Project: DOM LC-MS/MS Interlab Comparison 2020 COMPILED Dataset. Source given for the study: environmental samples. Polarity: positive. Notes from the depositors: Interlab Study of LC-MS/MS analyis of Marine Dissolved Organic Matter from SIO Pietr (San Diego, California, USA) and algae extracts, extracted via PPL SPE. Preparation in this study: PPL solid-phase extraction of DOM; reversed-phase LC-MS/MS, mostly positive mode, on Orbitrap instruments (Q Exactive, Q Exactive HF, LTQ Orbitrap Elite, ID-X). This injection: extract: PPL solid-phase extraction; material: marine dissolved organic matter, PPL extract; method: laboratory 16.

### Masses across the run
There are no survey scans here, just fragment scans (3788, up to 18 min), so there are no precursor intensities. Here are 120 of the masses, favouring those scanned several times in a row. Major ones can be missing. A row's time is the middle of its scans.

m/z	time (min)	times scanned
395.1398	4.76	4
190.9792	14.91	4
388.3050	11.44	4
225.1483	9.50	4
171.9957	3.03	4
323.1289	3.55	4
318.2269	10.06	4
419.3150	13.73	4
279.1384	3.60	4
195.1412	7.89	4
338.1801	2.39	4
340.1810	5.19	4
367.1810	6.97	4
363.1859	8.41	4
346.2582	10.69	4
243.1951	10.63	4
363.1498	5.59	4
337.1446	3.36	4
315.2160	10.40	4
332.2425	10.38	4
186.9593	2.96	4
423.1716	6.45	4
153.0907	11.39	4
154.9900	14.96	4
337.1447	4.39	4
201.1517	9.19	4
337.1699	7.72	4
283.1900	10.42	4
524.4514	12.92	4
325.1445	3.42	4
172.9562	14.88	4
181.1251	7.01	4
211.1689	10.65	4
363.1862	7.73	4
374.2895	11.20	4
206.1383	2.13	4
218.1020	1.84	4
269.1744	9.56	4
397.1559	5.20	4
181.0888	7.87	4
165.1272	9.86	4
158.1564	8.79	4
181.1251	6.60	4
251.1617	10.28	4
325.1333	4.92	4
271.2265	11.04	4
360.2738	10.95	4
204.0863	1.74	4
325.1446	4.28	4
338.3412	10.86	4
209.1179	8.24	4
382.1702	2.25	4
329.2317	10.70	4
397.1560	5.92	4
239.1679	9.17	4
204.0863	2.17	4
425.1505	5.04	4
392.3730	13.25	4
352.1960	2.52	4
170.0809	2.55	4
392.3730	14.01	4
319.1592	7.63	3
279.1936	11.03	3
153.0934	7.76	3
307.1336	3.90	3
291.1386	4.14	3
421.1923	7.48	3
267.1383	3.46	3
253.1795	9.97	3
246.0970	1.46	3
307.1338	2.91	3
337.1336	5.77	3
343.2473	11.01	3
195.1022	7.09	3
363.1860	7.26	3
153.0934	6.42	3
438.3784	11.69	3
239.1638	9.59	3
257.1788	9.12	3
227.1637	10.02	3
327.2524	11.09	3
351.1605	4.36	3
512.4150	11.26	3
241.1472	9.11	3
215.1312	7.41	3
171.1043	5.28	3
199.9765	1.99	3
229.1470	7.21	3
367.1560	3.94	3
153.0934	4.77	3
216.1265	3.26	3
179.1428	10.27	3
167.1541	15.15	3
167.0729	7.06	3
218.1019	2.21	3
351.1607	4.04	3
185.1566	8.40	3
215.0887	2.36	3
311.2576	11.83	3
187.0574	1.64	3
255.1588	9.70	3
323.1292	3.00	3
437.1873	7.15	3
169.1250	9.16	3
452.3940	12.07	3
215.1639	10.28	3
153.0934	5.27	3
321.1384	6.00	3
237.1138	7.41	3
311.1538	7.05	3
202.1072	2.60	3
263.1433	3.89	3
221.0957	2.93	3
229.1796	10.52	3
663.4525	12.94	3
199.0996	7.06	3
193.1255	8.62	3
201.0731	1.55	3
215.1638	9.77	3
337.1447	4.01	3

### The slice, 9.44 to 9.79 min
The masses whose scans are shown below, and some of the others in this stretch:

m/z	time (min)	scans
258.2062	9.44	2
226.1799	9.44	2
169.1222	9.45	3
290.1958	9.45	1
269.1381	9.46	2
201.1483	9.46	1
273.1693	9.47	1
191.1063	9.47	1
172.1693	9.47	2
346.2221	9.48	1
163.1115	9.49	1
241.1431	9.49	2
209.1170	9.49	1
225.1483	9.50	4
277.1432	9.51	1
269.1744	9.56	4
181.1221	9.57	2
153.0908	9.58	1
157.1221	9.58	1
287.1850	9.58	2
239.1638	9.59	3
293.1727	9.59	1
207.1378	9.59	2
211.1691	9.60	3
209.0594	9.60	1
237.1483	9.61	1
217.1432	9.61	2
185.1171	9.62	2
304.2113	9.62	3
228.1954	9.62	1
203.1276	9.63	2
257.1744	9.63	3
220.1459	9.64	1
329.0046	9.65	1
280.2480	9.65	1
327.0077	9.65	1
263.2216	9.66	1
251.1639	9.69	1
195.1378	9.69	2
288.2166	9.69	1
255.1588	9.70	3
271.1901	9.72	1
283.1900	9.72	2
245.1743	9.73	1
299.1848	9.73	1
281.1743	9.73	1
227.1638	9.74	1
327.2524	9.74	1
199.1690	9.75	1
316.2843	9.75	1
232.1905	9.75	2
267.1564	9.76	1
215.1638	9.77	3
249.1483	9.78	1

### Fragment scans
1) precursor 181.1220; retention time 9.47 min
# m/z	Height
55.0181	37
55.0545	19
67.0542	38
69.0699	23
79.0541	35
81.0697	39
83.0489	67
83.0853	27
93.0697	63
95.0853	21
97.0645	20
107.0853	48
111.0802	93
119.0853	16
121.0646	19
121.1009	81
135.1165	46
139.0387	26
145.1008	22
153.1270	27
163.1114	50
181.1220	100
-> Ion formula C11H17O2+; adduct and structure open.
Peaks:
  181.1220 C11H17O2+ (precursor)
  163.1114 C11H15O+ (loss of H2O)
  153.1270 C10H17O+ (loss of CO)
  145.1008 C11H13+ (loss of 2 H2O)
  135.1165 C10H15+ (loss of CH2O2)
  121.1009 C9H13+ (loss of C2H4O2)
  121.0646 C8H9O+ (loss of C3H8O)
  119.0853 C9H11+ (loss of C2H6O2)
  111.0802 C7H11O+ (loss of C4H6O)
  107.0853 C8H11+ (loss of C3H6O2)
  97.0645 C6H9O+ (loss of C5H8O)
  95.0853 C7H11+ (loss of C4H6O2)
  93.0697 C7H9+ (loss of C4H8O2)
  83.0853 C6H11+ (loss of C5H6O2)
  83.0489 C5H7O+ (loss of C6H10O)
  81.0697 C6H9+
  79.0541 C6H7+
  69.0699 C5H9+
  67.0542 C5H7+
  55.0545 C4H7+
  55.0181 C3H3O+

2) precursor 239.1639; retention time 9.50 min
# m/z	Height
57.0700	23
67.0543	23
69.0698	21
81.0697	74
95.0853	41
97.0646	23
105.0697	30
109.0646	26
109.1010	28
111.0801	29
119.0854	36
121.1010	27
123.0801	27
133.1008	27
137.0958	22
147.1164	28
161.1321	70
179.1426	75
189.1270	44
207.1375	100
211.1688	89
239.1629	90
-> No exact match. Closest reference: Methyl jasmonate, CCC=CCC1C(=O)CCC1CC(=O)OC ([M+H]+ 225.1485), shifted by +14.0157 (+CH2). (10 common, 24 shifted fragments) That gives C14H22O3 ([M+H]+). The link is tentative.
Peaks:
  239.1629 C14H23O3+ (precursor)
  207.1375 C13H19O2+ (loss of CH4O)
  189.1270 C13H17O+
  179.1426 C12H19O+ (loss of C2H4O2)
  161.1321 C12H17+ (loss of C2H6O3)
  147.1164 C11H15+ (loss of C3H8O3)
  137.0958 C9H13O+
  133.1008 C10H13+
  123.0801 C8H11O+
  121.1010 C9H13+
  119.0854 C9H11+
  111.0801 C7H11O+
  109.1010 C8H13+
  109.0646 C7H9O+
  105.0697 C8H9+
  97.0646 C6H9O+
  95.0853 C7H11+
  81.0697 C6H9+
  69.0698 C5H9+
  67.0543 C5H7+
  57.0700 C4H9+

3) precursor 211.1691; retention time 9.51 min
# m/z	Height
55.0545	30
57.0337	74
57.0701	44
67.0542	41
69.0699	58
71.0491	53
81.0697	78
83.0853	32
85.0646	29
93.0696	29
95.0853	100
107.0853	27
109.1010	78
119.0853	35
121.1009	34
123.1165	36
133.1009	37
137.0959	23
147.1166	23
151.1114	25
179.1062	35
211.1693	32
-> Ion formula C13H23O2+; adduct and structure open.
Peaks:
  211.1693 C13H23O2+ (precursor)
  151.1114 C10H15O+ (loss of C3H8O)
  147.1166 C11H15+
  137.0959 C9H13O+ (loss of C4H10O)
  133.1009 C10H13+
  123.1165 C9H15+ (loss of C4H8O2)
  121.1009 C9H13+ (loss of C4H10O2)
  109.1010 C8H13+
  107.0853 C8H11+
  95.0853 C7H11+
  93.0696 C7H9+
  85.0646 C5H9O+
  83.0853 C6H11+
  81.0697 C6H9+
  71.0491 C4H7O+
  69.0699 C5H9+
  67.0542 C5H7+
  57.0701 C4H9+
  57.0337 C3H5O+
  55.0545 C4H7+

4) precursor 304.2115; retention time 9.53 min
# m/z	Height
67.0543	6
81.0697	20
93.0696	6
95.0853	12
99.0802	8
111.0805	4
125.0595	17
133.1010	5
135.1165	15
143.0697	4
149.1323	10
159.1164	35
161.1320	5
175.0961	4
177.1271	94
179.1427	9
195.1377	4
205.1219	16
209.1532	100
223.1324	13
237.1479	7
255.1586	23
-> Ion formula C15H30NO5+; adduct and structure open.
Peaks:
  255.1586 C14H23O4+
  237.1479 C14H21O3+
  223.1324 C13H19O3+
  209.1532 C13H21O2+
  205.1219 C13H17O2+
  195.1377 C12H19O2+
  179.1427 C12H19O+
  177.1271 C12H17O+
  175.0961 C8H15O4+
  161.1320 C12H17+
  159.1164 C12H15+
  149.1323 C11H17+
  143.0697 C7H11O3+
  135.1165 C10H15+
  133.1010 C10H13+
  125.0595 C7H9O2+
  111.0805 C7H11O+
  99.0802 C6H11O+
  95.0853 C7H11+
  93.0696 C7H9+
  81.0697 C6H9+
  67.0543 C5H7+

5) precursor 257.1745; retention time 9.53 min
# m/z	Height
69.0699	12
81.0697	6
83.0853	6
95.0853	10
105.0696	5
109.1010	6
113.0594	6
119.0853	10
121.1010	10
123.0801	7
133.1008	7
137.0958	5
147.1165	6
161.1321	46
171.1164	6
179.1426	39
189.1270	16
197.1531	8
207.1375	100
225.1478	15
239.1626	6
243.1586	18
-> C14H25O4+; most likely C14H24O4 as [M+H]+. No structure assigned.
Peaks:
  243.1586 C13H23O4+ (loss of CH2)
  225.1478 C13H21O3+ (loss of CH4O)
  207.1375 C13H19O2+
  197.1531 C12H21O2+ (loss of C2H4O2)
  189.1270 C13H17O+
  179.1426 C12H19O+ (loss of C2H6O3)
  171.1164 C13H15+
  161.1321 C12H17+
  147.1165 C11H15+
  137.0958 C9H13O+
  133.1008 C10H13+
  123.0801 C8H11O+
  121.1010 C9H13+
  119.0853 C9H11+
  113.0594 C6H9O2+
  109.1010 C8H13+
  105.0696 C8H9+
  95.0853 C7H11+
  83.0853 C6H11+
  81.0697 C6H9+
  69.0699 C5H9+

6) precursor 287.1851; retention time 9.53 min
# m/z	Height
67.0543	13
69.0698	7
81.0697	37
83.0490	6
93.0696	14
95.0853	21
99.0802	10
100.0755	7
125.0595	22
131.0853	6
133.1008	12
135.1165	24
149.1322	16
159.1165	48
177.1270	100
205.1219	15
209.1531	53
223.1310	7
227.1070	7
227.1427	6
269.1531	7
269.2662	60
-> C15H27O5+; most likely C15H26O5 as [M+H]+. No structure assigned.
Peaks:
  209.1531 C13H21O2+ (loss of C2H6O3)
  205.1219 C13H17O2+
  177.1270 C12H17O+
  159.1165 C12H15+
  149.1322 C11H17+
  135.1165 C10H15+
  133.1008 C10H13+
  131.0853 C10H11+
  125.0595 C7H9O2+
  99.0802 C6H11O+
  95.0853 C7H11+
  93.0696 C7H9+
  83.0490 C5H7O+
  81.0697 C6H9+
  69.0698 C5H9+
  67.0543 C5H7+

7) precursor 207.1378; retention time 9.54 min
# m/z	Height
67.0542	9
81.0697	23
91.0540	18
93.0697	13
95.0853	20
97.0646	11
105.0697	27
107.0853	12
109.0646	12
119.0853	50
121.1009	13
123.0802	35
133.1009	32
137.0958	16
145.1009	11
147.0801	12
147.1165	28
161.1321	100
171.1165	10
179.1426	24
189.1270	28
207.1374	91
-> Ion formula C13H19O2+; adduct and structure open.
Peaks:
  207.1374 C13H19O2+ (precursor)
  189.1270 C13H17O+ (loss of H2O)
  179.1426 C12H19O+ (loss of CO)
  171.1165 C13H15+ (loss of 2 H2O)
  161.1321 C12H17+ (loss of CH2O2)
  147.1165 C11H15+ (loss of C2H4O2)
  147.0801 C10H11O+ (loss of C3H8O)
  145.1009 C11H13+ (loss of C2H6O2)
  137.0958 C9H13O+ (loss of C4H6O)
  133.1009 C10H13+ (loss of C3H6O2)
  123.0802 C8H11O+ (loss of C5H8O)
  121.1009 C9H13+ (loss of C4H6O2)
  119.0853 C9H11+ (loss of C4H8O2)
  109.0646 C7H9O+ (loss of C6H10O)
  107.0853 C8H11+
  105.0697 C8H9+
  97.0646 C6H9O+
  95.0853 C7H11+
  93.0697 C7H9+
  91.0540 C7H7+
  81.0697 C6H9+
  67.0542 C5H7+

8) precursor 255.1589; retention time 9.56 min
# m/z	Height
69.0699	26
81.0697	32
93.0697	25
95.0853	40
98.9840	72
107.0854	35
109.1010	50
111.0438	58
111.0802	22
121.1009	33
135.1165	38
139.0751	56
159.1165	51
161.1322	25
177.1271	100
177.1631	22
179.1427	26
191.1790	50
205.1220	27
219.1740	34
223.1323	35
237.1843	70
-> Ion formula C14H23O4+; adduct and structure open.
Peaks:
  223.1323 C13H19O3+ (loss of CH4O)
  205.1220 C13H17O2+
  179.1427 C12H19O+ (loss of C2H4O3)
  177.1631 C13H21+ (loss of CH2O4)
  177.1271 C12H17O+ (loss of C2H6O3)
  161.1322 C12H17+ (loss of C2H6O4)
  159.1165 C12H15+
  139.0751 C8H11O2+
  135.1165 C10H15+
  121.1009 C9H13+
  111.0802 C7H11O+
  111.0438 C6H7O2+
  109.1010 C8H13+
  107.0854 C8H11+
  95.0853 C7H11+
  93.0697 C7H9+
  81.0697 C6H9+
  69.0699 C5H9+

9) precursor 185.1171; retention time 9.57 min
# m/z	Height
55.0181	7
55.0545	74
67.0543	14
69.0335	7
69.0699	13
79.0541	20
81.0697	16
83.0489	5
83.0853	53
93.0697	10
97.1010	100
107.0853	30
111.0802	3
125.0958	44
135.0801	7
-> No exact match. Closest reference: Azelaic acid, O=C(O)CCCCCCCC(=O)O ([M+H-H2O]+ 171.1016), shifted by +14.0157 (+CH2). (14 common, 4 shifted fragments) That gives C10H17O3+. Suggests one more CH2 (methylated form or homolog).
Peaks:
  135.0801 C9H11O+
  125.0958 C8H13O+ (loss of C2H4O2)
  111.0802 C7H11O+ (loss of C3H6O2)
  107.0853 C8H11+ (loss of C2H6O3)
  97.1010 C7H13+ (loss of C3H4O3)
  93.0697 C7H9+ (loss of C3H8O3)
  83.0853 C6H11+
  83.0489 C5H7O+
  81.0697 C6H9+
  79.0541 C6H7+
  69.0699 C5H9+
  69.0335 C4H5O+
  67.0543 C5H7+
  55.0545 C4H7+
  55.0181 C3H3O+

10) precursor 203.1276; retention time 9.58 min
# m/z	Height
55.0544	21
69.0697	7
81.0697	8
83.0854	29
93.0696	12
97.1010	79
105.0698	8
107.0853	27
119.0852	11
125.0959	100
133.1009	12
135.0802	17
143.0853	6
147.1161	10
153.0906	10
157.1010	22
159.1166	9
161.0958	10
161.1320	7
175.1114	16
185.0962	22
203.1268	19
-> Ion formula C10H19O4+; adduct and structure open. Possibly formed in the source.
Peaks:
  203.1268 C10H19O4+ (precursor)
  153.0906 C9H13O2+
  135.0802 C9H11O+
  125.0959 C8H13O+ (loss of C2H6O3)
  119.0852 C9H11+
  107.0853 C8H11+
  105.0698 C8H9+
  97.1010 C7H13+
  93.0696 C7H9+
  83.0854 C6H11+
  81.0697 C6H9+
  69.0697 C5H9+
  55.0544 C4H7+

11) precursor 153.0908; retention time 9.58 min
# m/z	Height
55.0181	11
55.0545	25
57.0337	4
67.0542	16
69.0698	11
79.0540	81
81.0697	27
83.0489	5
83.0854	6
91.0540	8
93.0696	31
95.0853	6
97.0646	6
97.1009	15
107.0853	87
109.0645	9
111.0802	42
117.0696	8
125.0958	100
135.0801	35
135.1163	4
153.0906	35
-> Ion formula C9H13O2+; adduct and structure open. Possibly formed in the source.
Peaks:
  153.0906 C9H13O2+ (precursor)
  135.0801 C9H11O+ (loss of H2O)
  125.0958 C8H13O+ (loss of CO)
  117.0696 C9H9+ (loss of 2 H2O)
  111.0802 C7H11O+ (loss of C2H2O)
  109.0645 C7H9O+ (loss of C2H4O)
  107.0853 C8H11+ (loss of CH2O2)
  97.1009 C7H13+ (loss of C2O2)
  97.0646 C6H9O+ (loss of C3H4O)
  95.0853 C7H11+ (loss of C2H2O2)
  93.0696 C7H9+ (loss of C2H4O2)
  91.0540 C7H7+ (loss of C2H6O2)
  83.0854 C6H11+ (loss of C3H2O2)
  83.0489 C5H7O+ (loss of C4H6O)
  81.0697 C6H9+ (loss of C3H4O2)
  79.0540 C6H7+ (loss of C3H6O2)
  69.0698 C5H9+ (loss of C4H4O2)
  67.0542 C5H7+ (loss of C4H6O2)
  57.0337 C3H5O+ (loss of C6H8O)
  55.0545 C4H7+ (loss of C5H6O2)
  55.0181 C3H3O+ (loss of C6H10O)

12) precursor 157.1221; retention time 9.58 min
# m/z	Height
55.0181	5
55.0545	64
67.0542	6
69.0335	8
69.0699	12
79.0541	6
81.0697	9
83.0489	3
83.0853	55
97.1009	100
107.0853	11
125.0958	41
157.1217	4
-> Ion formula C9H17O2+; adduct and structure open.
Peaks:
  157.1217 C9H17O2+ (precursor)
  125.0958 C8H13O+ (loss of CH4O)
  107.0853 C8H11+
  97.1009 C7H13+ (loss of C2H4O2)
  83.0853 C6H11+ (loss of C3H6O2)
  81.0697 C6H9+ (loss of C3H8O2)
  79.0541 C6H7+
  69.0699 C5H9+ (loss of C4H8O2)
  69.0335 C4H5O+ (loss of C5H12O)
  67.0542 C5H7+ (loss of C4H10O2)
  55.0545 C4H7+
  55.0181 C3H3O+

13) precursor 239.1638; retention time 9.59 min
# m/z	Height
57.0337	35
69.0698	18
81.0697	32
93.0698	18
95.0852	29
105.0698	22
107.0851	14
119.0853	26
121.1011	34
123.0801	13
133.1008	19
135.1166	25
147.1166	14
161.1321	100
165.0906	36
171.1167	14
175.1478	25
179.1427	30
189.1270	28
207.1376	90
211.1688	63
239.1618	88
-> Appears at about the same time as scan 5, and together they fit one molecule, C14H24O4, as [M+H]+ there and [M+H-H2O]+ here. That would make the ion C14H23O3+.
Peaks:
  239.1618 C14H23O3+ (precursor)
  207.1376 C13H19O2+ (loss of CH4O)
  189.1270 C13H17O+
  179.1427 C12H19O+ (loss of C2H4O2)
  175.1478 C13H19+ (loss of CH2O2 + H2O)
  165.0906 C10H13O2+ (loss of C4H10O)
  161.1321 C12H17+ (loss of C2H6O3)
  147.1166 C11H15+ (loss of C3H8O3)
  135.1166 C10H15+
  133.1008 C10H13+
  123.0801 C8H11O+
  121.1011 C9H13+
  119.0853 C9H11+
  107.0851 C8H11+
  105.0698 C8H9+
  95.0852 C7H11+
  93.0698 C7H9+
  81.0697 C6H9+
  69.0698 C5H9+
  57.0337 C3H5O+

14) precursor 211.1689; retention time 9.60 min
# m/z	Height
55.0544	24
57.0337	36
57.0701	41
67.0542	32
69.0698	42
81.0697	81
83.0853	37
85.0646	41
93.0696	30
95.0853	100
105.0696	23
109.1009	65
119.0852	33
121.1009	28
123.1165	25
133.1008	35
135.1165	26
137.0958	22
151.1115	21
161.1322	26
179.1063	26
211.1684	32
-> Ion formula C13H23O2+; adduct and structure open.
Peaks:
  211.1684 C13H23O2+ (precursor)
  161.1322 C12H17+
  151.1115 C10H15O+ (loss of C3H8O)
  137.0958 C9H13O+ (loss of C4H10O)
  135.1165 C10H15+ (loss of C3H8O2)
  133.1008 C10H13+
  123.1165 C9H15+ (loss of C4H8O2)
  121.1009 C9H13+ (loss of C4H10O2)
  109.1009 C8H13+
  105.0696 C8H9+
  95.0853 C7H11+
  93.0696 C7H9+
  85.0646 C5H9O+
  83.0853 C6H11+
  81.0697 C6H9+
  69.0698 C5H9+
  67.0542 C5H7+
  57.0701 C4H9+
  57.0337 C3H5O+
  55.0544 C4H7+

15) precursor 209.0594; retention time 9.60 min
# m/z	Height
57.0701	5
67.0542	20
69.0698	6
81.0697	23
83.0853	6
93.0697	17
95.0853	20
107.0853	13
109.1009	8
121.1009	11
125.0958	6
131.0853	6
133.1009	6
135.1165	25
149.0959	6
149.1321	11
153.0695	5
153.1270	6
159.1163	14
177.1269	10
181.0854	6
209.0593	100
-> Fragments with one fitting formula: 131.0853 C10H11+, 69.0698 C5H9+, 67.0542 C5H7+, 57.0701 C4H9+.

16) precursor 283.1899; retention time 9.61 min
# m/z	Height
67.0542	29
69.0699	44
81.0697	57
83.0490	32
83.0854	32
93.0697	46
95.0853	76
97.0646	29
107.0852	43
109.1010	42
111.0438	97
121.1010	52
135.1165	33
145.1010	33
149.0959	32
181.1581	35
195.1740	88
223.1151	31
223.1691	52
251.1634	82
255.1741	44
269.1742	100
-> C16H27O4+; most likely C16H26O4 as [M+H]+. No structure assigned.
Peaks:
  269.1742 C15H25O4+ (loss of CH2)
  251.1634 C15H23O3+ (loss of CH4O)
  223.1691 C14H23O2+ (loss of C2H4O2)
  195.1740 C13H23O+ (loss of C3H4O3)
  181.1581 C12H21O+
  149.0959 C10H13O+
  145.1010 C11H13+
  135.1165 C10H15+
  121.1010 C9H13+
  111.0438 C6H7O2+
  109.1010 C8H13+
  107.0852 C8H11+
  97.0646 C6H9O+
  95.0853 C7H11+
  93.0697 C7H9+
  83.0854 C6H11+
  83.0490 C5H7O+
  81.0697 C6H9+
  69.0699 C5H9+
  67.0542 C5H7+

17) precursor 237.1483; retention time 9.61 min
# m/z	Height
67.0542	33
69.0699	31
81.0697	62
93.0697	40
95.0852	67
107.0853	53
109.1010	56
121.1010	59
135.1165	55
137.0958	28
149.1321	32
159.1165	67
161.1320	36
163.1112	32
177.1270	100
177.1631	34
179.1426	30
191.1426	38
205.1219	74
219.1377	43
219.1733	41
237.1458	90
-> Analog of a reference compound (CC1=C(CCC(C)CC(=O)O)C2(C)CCCC(C)(C)C2C(=O)C1); mass difference -84.0939, -C6H12. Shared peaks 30, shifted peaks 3. Ion C14H21O3+, neutral C14H20O3. The formula is firmer than the structure.
Peaks:
  237.1458 C14H21O3+ (precursor)
  219.1377 C14H19O2+ (loss of H2O)
  191.1426 C13H19O+ (loss of CH2O2)
  179.1426 C12H19O+ (loss of C2H2O2)
  177.1270 C12H17O+ (loss of C2H4O2)
  163.1112 C11H15O+ (loss of C3H6O2)
  161.1320 C12H17+ (loss of C2H4O3)
  159.1165 C12H15+ (loss of C2H6O3)
  149.1321 C11H17+ (loss of C3H4O3)
  137.0958 C9H13O+
  135.1165 C10H15+
  121.1010 C9H13+
  109.1010 C8H13+
  107.0853 C8H11+
  95.0852 C7H11+
  93.0697 C7H9+
  81.0697 C6H9+

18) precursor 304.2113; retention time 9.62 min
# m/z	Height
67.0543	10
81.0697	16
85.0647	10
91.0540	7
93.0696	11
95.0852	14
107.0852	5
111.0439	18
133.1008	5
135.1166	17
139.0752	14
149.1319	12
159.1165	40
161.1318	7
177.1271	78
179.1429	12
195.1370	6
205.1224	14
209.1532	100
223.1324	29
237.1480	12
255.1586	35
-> Appears at about the same time as scan 6, and together they fit one molecule, C15H26O5, as [M+H]+ there and [M+NH4]+ here. That would make the ion C15H30NO5+.
Peaks:
  255.1586 C14H23O4+
  237.1480 C14H21O3+
  223.1324 C13H19O3+
  209.1532 C13H21O2+
  205.1224 C13H17O2+
  195.1370 C12H19O2+
  179.1429 C12H19O+
  177.1271 C12H17O+
  161.1318 C12H17+
  159.1165 C12H15+
  149.1319 C11H17+
  139.0752 C8H11O2+
  135.1166 C10H15+
  133.1008 C10H13+
  111.0439 C6H7O2+
  107.0852 C8H11+
  95.0852 C7H11+
  93.0696 C7H9+
  91.0540 C7H7+
  85.0647 C5H9O+
  81.0697 C6H9+
  67.0543 C5H7+

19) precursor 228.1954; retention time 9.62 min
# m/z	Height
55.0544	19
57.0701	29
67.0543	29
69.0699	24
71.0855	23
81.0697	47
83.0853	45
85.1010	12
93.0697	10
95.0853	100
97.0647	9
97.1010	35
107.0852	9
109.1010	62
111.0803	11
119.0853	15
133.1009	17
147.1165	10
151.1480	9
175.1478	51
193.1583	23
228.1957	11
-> Ion formula C13H26NO2+; adduct and structure open. Likely class: Fatty Acyls.
Peaks:
  228.1957 C13H26NO2+ (precursor)
  193.1583 C13H21O+ (loss of H2O + NH3)
  175.1478 C13H19+ (loss of 2 H2O + NH3)
  151.1480 C11H19+ (loss of C2H7NO2)
  147.1165 C11H15+
  133.1009 C10H13+
  119.0853 C9H11+
  111.0803 C7H11O+
  109.1010 C8H13+
  107.0852 C8H11+
  97.1010 C7H13+
  97.0647 C6H9O+
  95.0853 C7H11+
  93.0697 C7H9+
  85.1010 C6H13+
  83.0853 C6H11+
  81.0697 C6H9+
  71.0855 C5H11+
  69.0699 C5H9+
  67.0543 C5H7+
  57.0701 C4H9+
  55.0544 C4H7+

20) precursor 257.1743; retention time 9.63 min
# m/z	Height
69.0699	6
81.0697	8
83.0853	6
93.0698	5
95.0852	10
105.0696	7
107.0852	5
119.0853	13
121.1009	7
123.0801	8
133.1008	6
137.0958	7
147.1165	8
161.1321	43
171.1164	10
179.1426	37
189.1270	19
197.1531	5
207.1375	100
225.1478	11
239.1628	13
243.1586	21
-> Ion formula C14H25O4+; adduct and structure open.
Peaks:
  243.1586 C13H23O4+ (loss of CH2)
  239.1628 C14H23O3+ (loss of H2O)
  225.1478 C13H21O3+ (loss of CH4O)
  207.1375 C13H19O2+
  197.1531 C12H21O2+ (loss of C2H4O2)
  189.1270 C13H17O+
  179.1426 C12H19O+ (loss of C2H6O3)
  171.1164 C13H15+
  161.1321 C12H17+
  147.1165 C11H15+
  137.0958 C9H13O+
  133.1008 C10H13+
  123.0801 C8H11O+
  121.1009 C9H13+
  119.0853 C9H11+
  107.0852 C8H11+
  105.0696 C8H9+
  95.0852 C7H11+
  93.0698 C7H9+
  83.0853 C6H11+
  81.0697 C6H9+
  69.0699 C5H9+

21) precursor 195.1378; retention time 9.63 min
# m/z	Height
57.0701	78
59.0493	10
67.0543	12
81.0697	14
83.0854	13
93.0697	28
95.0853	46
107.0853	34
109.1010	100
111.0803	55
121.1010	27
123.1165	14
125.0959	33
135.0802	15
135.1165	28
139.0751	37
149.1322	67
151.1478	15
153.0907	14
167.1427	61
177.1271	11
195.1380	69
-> Ion formula C12H19O2+; adduct and structure open.
Peaks:
  195.1380 C12H19O2+ (precursor)
  177.1271 C12H17O+ (loss of H2O)
  167.1427 C11H19O+ (loss of CO)
  153.0907 C9H13O2+ (loss of C3H6)
  151.1478 C11H19+ (loss of CO2)
  149.1322 C11H17+ (loss of CH2O2)
  139.0751 C8H11O2+ (loss of C4H8)
  135.1165 C10H15+ (loss of C2H4O2)
  135.0802 C9H11O+ (loss of C3H8O)
  125.0959 C8H13O+ (loss of C4H6O)
  123.1165 C9H15+ (loss of C3H4O2)
  121.1010 C9H13+ (loss of C3H6O2)
  111.0803 C7H11O+ (loss of C5H8O)
  109.1010 C8H13+ (loss of C4H6O2)
  107.0853 C8H11+ (loss of C4H8O2)
  95.0853 C7H11+
  93.0697 C7H9+
  83.0854 C6H11+
  81.0697 C6H9+
  67.0543 C5H7+
  59.0493 C3H7O+
  57.0701 C4H9+

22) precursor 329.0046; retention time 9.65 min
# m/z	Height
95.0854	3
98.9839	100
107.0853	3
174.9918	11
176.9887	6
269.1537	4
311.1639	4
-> Best ion formula, uncertain: C9H19Cl3O4P+. The selected precursor is its M+2 isotope peak.

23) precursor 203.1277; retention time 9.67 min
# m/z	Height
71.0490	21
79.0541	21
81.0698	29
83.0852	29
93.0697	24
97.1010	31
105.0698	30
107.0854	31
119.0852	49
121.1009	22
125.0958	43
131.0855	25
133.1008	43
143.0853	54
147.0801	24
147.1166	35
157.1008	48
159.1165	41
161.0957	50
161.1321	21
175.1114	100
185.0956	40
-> Ion formula C10H19O4+; adduct and structure open. This scan alone may not settle the call.

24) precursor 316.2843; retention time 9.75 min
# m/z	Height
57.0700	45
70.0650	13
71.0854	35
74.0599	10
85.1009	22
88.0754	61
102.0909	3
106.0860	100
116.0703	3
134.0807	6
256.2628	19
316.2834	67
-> C18H38NO3+; most likely C18H37NO3 as [M+H]+. No structure assigned.
Peaks:
  316.2834 C18H38NO3+ (precursor)
  256.2628 C16H34NO+ (loss of C2H4O2)
  134.0807 C5H12NO3+
  106.0860 C4H12NO2+
  88.0754 C4H10NO+
  85.1009 C6H13+
  74.0599 C3H8NO+
  71.0854 C5H11+
  70.0650 C4H8N+
  57.0700 C4H9+
Possible structures for C18H37NO3 [M+H]+ (probability):
  N,N-bis(2-hydroxyethyl)tetradecanamide, CCCCCCCCCCCCCC(=O)N(CCO)CCO, p=0.16
  not listed, p=0.84

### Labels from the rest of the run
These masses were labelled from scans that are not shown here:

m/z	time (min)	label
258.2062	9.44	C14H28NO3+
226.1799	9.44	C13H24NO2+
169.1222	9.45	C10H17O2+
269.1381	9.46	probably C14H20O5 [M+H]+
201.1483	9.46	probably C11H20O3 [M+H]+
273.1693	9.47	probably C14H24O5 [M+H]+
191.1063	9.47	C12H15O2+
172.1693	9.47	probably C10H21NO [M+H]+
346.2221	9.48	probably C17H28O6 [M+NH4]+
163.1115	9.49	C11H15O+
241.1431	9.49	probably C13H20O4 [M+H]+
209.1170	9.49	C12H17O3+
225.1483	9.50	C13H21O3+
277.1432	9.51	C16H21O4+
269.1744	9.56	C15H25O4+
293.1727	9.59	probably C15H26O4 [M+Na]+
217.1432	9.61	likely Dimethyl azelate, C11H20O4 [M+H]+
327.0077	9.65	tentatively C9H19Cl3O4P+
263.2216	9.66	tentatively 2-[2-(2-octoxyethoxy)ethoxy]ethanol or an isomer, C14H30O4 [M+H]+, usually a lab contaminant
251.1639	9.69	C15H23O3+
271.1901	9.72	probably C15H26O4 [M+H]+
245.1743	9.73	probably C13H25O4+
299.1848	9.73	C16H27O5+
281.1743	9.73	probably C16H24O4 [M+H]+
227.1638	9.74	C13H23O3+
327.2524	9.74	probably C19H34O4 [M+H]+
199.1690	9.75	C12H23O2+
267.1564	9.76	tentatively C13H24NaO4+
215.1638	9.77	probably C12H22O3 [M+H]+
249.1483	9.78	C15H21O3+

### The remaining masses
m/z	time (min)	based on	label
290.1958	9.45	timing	probably [M+NH4]+ of the molecule that gives 273.1693 (C14H24O5)
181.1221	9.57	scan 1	C11H17O2+
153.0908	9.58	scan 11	C9H13O2+
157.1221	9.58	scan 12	C9H17O2+
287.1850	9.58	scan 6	probably C15H26O5 [M+H]+
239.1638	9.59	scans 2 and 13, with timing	probably [M+H-H2O]+ of the molecule that gives 257.1744 (C14H24O4)
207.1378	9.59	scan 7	C13H19O2+
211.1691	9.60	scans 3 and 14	C13H23O2+, in a PEG-type series, so probably a contaminant
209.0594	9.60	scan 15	unknown
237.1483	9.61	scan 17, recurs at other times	C14H21O3+ (perhaps background, or a peak's tail)
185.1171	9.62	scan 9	C10H17O3+
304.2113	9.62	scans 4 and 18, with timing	probably [M+NH4]+ of the molecule that gives 287.1850 (C15H26O5)
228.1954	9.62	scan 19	C13H26NO2+
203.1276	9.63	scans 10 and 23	C10H19O4+
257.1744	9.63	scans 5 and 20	probably C14H24O4 [M+H]+
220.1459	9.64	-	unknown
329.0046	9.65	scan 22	perhaps an isotope peak of C9H19Cl3O4P+
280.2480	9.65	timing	probably [M+NH4]+ of the molecule that gives 263.2216 (tentatively 2-[2-(2-octoxyethoxy)ethoxy]ethanol or an isomer), usually a lab contaminant
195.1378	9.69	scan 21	C12H19O2+
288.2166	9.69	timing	probably [M+NH4]+ of the molecule that gives 271.1901 (C15H26O4)
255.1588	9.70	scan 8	C14H23O4+
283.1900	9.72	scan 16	probably C16H26O4 [M+H]+
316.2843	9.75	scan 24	probably C18H37NO3 [M+H]+
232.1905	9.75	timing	probably [M+NH4]+ of the molecule that gives 215.1638 (C12H22O3)

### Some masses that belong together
- At 9.47 min, 2 masses probably come from one molecule, C14H24O5: 273.1693 [M+H]+ and 290.1958 [M+NH4]+.
- At 9.58 min, 2 masses probably come from one molecule, C15H26O5: 287.1850 [M+H]+ and 304.2113 [M+NH4]+.
- At 9.63 min, 2 masses probably come from one molecule, C14H24O4: 257.1744 [M+H]+ and 239.1638 [M+H-H2O]+.
- At 9.66 min, 2 masses probably come from one molecule, tentatively 2-[2-(2-octoxyethoxy)ethoxy]ethanol or an isomer (C14H30O4), usually a lab contaminant: 263.2216 [M+H]+ and 280.2480 [M+NH4]+.
- At 9.72 min, 2 masses probably come from one molecule, C15H26O4: 271.1901 [M+H]+ and 288.2166 [M+NH4]+.
- At 9.77 min, 2 masses probably come from one molecule, C12H22O3: 215.1638 [M+H]+ and 232.1905 [M+NH4]+.